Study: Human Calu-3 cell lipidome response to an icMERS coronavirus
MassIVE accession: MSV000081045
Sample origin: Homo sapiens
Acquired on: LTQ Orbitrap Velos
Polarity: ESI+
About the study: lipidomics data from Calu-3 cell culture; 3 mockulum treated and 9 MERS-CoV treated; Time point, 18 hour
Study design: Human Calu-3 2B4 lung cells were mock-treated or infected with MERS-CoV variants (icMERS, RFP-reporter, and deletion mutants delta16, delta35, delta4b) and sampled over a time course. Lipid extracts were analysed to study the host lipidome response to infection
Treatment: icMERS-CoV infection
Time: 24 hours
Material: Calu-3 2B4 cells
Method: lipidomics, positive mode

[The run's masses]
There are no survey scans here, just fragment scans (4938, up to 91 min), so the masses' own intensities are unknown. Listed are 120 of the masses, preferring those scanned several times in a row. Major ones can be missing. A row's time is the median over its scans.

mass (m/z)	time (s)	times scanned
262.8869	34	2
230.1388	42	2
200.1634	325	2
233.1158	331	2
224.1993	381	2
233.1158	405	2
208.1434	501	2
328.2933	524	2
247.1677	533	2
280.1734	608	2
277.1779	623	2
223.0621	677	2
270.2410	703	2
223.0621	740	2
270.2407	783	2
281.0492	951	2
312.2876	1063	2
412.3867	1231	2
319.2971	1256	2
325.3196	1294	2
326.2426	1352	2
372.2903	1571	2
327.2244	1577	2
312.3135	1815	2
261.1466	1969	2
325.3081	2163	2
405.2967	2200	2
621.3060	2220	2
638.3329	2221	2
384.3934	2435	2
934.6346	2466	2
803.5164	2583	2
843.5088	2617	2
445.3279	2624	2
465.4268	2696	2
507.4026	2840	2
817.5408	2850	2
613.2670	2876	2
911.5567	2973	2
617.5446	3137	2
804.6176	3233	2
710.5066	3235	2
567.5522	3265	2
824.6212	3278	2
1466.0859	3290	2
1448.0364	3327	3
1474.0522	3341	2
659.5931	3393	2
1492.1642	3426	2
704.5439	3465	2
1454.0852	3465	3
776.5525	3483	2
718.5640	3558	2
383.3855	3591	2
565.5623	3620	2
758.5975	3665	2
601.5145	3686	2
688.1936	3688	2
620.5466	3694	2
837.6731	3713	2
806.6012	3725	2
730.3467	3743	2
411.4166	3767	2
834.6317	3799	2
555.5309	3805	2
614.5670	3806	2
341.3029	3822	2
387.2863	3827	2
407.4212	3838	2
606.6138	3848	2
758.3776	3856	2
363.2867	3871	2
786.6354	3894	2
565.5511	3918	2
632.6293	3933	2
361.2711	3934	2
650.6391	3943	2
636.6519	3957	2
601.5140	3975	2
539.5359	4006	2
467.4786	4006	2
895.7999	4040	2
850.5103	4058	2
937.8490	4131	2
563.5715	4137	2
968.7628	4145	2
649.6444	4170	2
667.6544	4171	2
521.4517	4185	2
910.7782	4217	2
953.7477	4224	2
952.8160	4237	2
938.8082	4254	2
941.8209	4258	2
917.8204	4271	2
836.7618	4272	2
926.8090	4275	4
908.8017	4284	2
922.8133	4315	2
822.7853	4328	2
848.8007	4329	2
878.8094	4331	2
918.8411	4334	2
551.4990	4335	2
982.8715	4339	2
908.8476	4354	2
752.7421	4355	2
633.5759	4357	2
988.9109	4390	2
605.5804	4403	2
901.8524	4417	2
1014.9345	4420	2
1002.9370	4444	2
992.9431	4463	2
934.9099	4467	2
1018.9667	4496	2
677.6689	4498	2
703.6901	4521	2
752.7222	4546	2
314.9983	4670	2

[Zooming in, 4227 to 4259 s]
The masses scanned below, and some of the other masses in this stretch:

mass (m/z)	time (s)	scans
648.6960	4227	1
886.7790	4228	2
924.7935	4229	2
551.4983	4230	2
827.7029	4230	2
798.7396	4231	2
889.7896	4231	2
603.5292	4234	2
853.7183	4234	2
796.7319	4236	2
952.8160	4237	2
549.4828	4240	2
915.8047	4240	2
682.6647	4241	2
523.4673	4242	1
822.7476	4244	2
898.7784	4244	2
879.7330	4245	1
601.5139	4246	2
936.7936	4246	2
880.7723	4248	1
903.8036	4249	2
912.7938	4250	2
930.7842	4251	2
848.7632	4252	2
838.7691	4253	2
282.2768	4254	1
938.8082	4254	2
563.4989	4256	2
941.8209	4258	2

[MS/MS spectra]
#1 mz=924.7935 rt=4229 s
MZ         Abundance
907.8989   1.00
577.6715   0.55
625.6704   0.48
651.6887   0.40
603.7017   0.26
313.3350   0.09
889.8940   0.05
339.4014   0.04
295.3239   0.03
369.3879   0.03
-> Ion formula probably C59H106NO6+.

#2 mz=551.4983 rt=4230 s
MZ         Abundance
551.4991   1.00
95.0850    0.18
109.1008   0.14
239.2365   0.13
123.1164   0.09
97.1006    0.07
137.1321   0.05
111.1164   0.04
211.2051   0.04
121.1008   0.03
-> Ion formula probably C35H67O4+. This scan alone may not settle the call. (p = 0.83).
Annotated peaks:
- 95.0850 C7H11+
- 97.1006 C7H13+
- 109.1008 C8H13+
- 111.1164 C8H15+
- 121.1008 C9H13+
- 123.1164 C9H15+
- 137.1321 C10H17+
- 211.2051 C14H27O+
- 239.2365 C16H31O+
- 551.4991 C35H67O4+ precursor

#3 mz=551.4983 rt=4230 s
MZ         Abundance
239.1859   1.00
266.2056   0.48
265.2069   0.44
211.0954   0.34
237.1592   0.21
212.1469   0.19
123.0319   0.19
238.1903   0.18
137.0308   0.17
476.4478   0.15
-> Ion formula probably C35H67O4+. This scan alone may not settle the call.

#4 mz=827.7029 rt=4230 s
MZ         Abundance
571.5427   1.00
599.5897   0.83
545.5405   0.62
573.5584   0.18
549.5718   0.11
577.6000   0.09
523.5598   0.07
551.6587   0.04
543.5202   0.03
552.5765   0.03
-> Ion formula C51H96NaO6+; adduct and structure open. This scan alone may not settle the call.

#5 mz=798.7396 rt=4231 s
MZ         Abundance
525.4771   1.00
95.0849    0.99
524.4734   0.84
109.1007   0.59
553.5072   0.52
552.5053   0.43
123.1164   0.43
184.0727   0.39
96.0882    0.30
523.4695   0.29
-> By mass alone: 123.1164 C9H15+, 109.1007 C8H13+, 95.0849 C7H11+. Formula: undetermined. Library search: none.

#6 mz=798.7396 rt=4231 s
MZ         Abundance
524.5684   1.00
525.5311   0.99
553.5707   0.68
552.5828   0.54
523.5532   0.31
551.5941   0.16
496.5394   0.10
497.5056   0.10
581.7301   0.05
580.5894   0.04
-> Ion formula probably C49H98NO6+. The selected precursor is its M+2 isotope peak.

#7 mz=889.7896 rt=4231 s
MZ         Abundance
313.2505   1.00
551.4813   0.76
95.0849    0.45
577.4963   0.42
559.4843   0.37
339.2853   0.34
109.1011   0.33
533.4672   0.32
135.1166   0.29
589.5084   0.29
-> By mass alone: 135.1166 C10H15+, 109.1011 C8H13+, 95.0849 C7H11+. Formula: undetermined. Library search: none.

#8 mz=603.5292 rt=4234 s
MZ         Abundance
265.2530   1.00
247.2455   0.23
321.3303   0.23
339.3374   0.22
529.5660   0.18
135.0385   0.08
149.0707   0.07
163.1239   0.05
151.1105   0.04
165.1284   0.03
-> Ion formula probably C39H71O4+.

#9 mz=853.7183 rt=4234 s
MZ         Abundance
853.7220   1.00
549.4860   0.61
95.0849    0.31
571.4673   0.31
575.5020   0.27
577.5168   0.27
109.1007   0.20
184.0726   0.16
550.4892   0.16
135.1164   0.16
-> Ion formula probably C53H98NaO6+.
Annotated peaks:
- 95.0849 C7H11+
- 109.1007 C8H13+
- 135.1164 C10H15+
- 549.4860 C35H65O4+
- 571.4673 C35H64NaO4+
- 575.5020 C37H67O4+
- 853.7220 C53H98NaO6+ precursor

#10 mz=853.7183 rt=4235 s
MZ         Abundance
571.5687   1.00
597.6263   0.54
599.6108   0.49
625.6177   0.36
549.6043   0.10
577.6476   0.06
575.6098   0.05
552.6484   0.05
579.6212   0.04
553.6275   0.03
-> Ion formula C53H98NaO6+; adduct and structure open. This scan alone may not settle the call.

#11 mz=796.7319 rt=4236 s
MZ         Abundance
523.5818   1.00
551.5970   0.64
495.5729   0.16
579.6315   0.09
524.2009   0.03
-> Ion formula probably C49H98NO6+. This scan alone may not settle the call. (p = 0.81).
Annotated peaks:
- 523.5818 C36H75O+

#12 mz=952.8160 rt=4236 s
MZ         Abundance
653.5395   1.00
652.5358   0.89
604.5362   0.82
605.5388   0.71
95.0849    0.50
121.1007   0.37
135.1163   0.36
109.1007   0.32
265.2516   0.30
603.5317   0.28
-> Ion formula C61H108NO6+; adduct and structure open. The selected precursor is its M+2 isotope peak. (p = 0.95)

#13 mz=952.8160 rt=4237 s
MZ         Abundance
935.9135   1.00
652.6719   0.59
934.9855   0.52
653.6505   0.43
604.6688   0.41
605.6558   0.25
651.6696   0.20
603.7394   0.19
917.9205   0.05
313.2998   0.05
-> Ion formula probably C61H108NO6+. The selected precursor is its M+2 isotope peak.

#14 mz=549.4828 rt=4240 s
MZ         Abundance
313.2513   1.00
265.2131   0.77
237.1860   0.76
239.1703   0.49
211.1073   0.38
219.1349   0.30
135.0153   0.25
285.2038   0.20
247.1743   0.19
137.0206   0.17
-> Ion formula C35H65O4+; adduct and structure open. This scan alone may not settle the call.

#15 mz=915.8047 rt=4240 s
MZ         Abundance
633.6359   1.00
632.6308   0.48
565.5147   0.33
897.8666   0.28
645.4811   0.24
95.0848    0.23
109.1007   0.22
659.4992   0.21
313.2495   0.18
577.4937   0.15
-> Ion formula probably C57H107N2O6+. Another ion of the same compound would help confirm this.

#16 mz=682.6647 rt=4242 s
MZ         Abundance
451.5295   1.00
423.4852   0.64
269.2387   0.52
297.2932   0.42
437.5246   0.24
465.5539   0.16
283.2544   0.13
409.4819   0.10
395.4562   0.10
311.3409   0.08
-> Ion formula probably C43H88NO4+. This scan alone may not settle the call. Much of the strong signal is not assigned to this ion.

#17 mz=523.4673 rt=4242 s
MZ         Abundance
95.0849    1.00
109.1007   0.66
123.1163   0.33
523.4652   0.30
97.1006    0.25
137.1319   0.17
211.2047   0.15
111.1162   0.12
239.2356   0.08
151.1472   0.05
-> Ion formula C33H63O4+; adduct and structure open. (p = 0.96). Class: Glycerolipids.
Annotated peaks:
- 95.0849 C7H11+
- 97.1006 C7H13+
- 109.1007 C8H13+
- 111.1162 C8H15+
- 123.1163 C9H15+
- 137.1319 C10H17+
- 151.1472 C11H19+
- 211.2047 C14H27O+
- 239.2356 C16H31O+
- 523.4652 C33H63O4+ precursor

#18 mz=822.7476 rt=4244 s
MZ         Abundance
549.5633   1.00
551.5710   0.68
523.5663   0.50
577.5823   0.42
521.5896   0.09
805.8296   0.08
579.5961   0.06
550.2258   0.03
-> Ion formula probably C51H100NO6+. This scan alone may not settle the call.

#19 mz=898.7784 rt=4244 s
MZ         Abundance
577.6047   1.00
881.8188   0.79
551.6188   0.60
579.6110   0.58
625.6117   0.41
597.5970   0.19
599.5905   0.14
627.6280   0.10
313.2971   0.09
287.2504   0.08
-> Ion formula probably C57H104NO6+. This scan alone may not settle the call.

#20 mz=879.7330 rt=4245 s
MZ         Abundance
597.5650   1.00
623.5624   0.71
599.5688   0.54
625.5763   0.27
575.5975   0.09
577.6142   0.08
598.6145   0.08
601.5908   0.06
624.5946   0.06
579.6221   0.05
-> Ion formula C55H100NaO6+; adduct and structure open. This scan alone may not settle the call.

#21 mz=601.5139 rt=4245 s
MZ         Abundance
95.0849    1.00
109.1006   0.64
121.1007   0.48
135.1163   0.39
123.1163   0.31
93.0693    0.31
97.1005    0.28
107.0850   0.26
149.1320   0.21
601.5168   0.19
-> Ion formula probably C39H69O4+. (p = 0.85).
Annotated peaks:
- 93.0693 C7H9+
- 95.0849 C7H11+
- 97.1005 C7H13+
- 107.0850 C8H11+
- 109.1006 C8H13+
- 121.1007 C9H13+
- 123.1163 C9H15+
- 135.1163 C10H15+
- 149.1320 C11H17+
- 601.5168 C39H69O4+ precursor

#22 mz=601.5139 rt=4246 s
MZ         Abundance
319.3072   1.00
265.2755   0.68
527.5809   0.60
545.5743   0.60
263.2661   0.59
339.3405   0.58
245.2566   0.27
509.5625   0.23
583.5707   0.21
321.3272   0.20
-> Ion formula probably C39H69O4+. This scan alone may not settle the call. Much of the strong signal is not assigned to this ion.

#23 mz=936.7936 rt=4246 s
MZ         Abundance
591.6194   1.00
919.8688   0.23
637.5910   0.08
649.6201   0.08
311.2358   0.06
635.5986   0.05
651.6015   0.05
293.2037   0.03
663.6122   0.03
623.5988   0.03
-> Ion formula C60H106NO6+; adduct and structure open. This scan alone may not settle the call.

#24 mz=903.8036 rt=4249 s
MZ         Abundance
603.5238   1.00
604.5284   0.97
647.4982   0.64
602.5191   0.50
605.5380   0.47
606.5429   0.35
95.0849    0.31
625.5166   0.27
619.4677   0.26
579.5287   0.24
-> Ion formula C56H107N2O6+; adduct and structure open. Another ion of the same compound would help confirm this. (p = 0.95).
Annotated peaks:
- 95.0849 C7H11+
- 604.5284 C38H70NO4+
- 605.5380 C38H71NO4+•
- 606.5429 C38H72NO4+

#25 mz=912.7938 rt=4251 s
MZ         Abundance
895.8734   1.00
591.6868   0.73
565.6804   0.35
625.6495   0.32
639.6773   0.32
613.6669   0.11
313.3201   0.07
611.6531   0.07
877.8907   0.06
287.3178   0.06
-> Ion formula probably C58H106NO6+. This scan alone may not settle the call.

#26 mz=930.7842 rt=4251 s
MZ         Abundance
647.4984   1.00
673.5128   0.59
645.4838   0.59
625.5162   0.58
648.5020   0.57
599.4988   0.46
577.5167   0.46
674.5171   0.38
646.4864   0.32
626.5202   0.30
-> Formula: undetermined. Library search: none.

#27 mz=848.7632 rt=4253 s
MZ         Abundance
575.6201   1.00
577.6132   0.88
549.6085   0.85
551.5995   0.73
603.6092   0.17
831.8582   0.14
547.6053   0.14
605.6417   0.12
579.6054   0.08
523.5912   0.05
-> Ion formula probably C53H102NO6+. This scan alone may not settle the call.

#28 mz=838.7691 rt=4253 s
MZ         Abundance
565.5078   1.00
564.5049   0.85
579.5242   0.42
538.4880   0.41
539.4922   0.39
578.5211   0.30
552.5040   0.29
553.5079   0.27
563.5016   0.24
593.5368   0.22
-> Formula: undetermined. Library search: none.

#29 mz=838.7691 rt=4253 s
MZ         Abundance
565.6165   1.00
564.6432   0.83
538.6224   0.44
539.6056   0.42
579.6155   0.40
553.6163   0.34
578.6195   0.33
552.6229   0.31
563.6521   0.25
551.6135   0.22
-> Ion formula probably C52H102NO6+. The selected precursor is its M+2 isotope peak.

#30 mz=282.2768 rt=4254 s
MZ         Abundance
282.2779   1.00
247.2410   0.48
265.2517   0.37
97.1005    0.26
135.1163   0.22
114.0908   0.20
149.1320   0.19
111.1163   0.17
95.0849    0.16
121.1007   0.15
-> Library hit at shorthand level: FA 18:1 amide | C18H35NO | [M+H]+. Compound class: fatty acid amide.
Annotated peaks:
- 95.0849 C7H11+
- 97.1005 C7H13+
- 111.1163 C8H15+
- 114.0908 C6H12NO+
- 121.1007 C9H13+
- 135.1163 C10H15+
- 149.1320 C11H17+
- 247.2410 C18H31+ (loss of H2O + NH3)
- 265.2517 C18H33O+ (loss of NH3)
- 282.2779 C18H36NO+ precursor

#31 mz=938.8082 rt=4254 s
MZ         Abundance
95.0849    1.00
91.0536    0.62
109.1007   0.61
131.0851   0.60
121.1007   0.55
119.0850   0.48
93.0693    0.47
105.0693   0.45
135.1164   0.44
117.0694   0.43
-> C60H108NO6+; most likely C60H104O6 as [M+NH4]+. No structure assigned. (p = 0.97). Class: Glycerolipids.
Annotated peaks:
- 91.0536 C7H7+
- 93.0693 C7H9+
- 95.0849 C7H11+
- 105.0693 C8H9+
- 109.1007 C8H13+
- 117.0694 C9H9+
- 119.0850 C9H11+
- 121.1007 C9H13+
- 131.0851 C10H11+
- 135.1164 C10H15+

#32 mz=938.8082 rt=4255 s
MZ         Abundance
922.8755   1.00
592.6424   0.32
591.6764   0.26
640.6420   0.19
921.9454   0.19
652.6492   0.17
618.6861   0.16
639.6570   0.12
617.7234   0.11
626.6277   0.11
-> Ion formula probably C60H108NO6+.

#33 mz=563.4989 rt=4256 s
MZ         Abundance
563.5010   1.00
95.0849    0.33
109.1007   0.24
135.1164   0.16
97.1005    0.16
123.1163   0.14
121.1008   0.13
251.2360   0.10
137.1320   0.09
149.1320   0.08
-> Ion formula C36H67O4+; adduct and structure open. (p = 0.99). Class: Glycerolipids.
Annotated peaks:
- 95.0849 C7H11+
- 97.1005 C7H13+
- 109.1007 C8H13+
- 121.1008 C9H13+
- 123.1163 C9H15+
- 135.1164 C10H15+
- 137.1320 C10H17+
- 149.1320 C11H17+
- 251.2360 C17H31O+
- 563.5010 C36H67O4+ precursor

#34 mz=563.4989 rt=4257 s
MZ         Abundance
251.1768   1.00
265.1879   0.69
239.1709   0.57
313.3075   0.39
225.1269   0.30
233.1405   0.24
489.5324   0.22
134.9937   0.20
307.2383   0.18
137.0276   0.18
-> Ion formula C36H67O4+; adduct and structure open. This scan alone may not settle the call.

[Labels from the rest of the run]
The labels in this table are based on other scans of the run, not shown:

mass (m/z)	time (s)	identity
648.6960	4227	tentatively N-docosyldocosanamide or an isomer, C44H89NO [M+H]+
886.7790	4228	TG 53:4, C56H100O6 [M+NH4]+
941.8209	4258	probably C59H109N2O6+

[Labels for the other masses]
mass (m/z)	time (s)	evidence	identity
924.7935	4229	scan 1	tentatively C59H106NO6+
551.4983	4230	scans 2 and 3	tentatively C35H67O4+
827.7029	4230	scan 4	probably C51H96NaO6+
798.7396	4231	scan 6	perhaps an isotope peak of C49H98NO6+
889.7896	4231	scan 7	unassigned
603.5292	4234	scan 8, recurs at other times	tentatively C39H71O4+ (perhaps background, or a peak's tail)
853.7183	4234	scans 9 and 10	tentatively C53H98NaO6+
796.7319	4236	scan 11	tentatively C49H98NO6+
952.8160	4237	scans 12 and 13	perhaps an isotope peak of C61H108NO6+
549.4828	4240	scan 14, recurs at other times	probably C35H65O4+ (perhaps background, or a peak's tail)
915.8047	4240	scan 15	tentatively C57H107N2O6+
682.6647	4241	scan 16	tentatively C43H88NO4+ (the spectrum may be mixed)
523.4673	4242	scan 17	C33H63O4+
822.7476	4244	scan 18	tentatively C51H100NO6+
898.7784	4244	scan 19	tentatively C57H104NO6+
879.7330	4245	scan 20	probably C55H100NaO6+
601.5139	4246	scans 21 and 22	tentatively C39H69O4+
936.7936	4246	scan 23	probably C60H106NO6+
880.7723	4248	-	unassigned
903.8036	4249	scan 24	probably C56H107N2O6+
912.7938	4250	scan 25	tentatively C58H106NO6+
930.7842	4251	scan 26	unassigned
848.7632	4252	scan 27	tentatively C53H102NO6+
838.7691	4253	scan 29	perhaps an isotope peak of C52H102NO6+
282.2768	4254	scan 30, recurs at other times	putatively FA 18:1 amide, C18H35NO [M+H]+, usually a lab contaminant (perhaps background, or a peak's tail)
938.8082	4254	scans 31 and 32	probably C60H104O6 [M+NH4]+
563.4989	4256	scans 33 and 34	C36H67O4+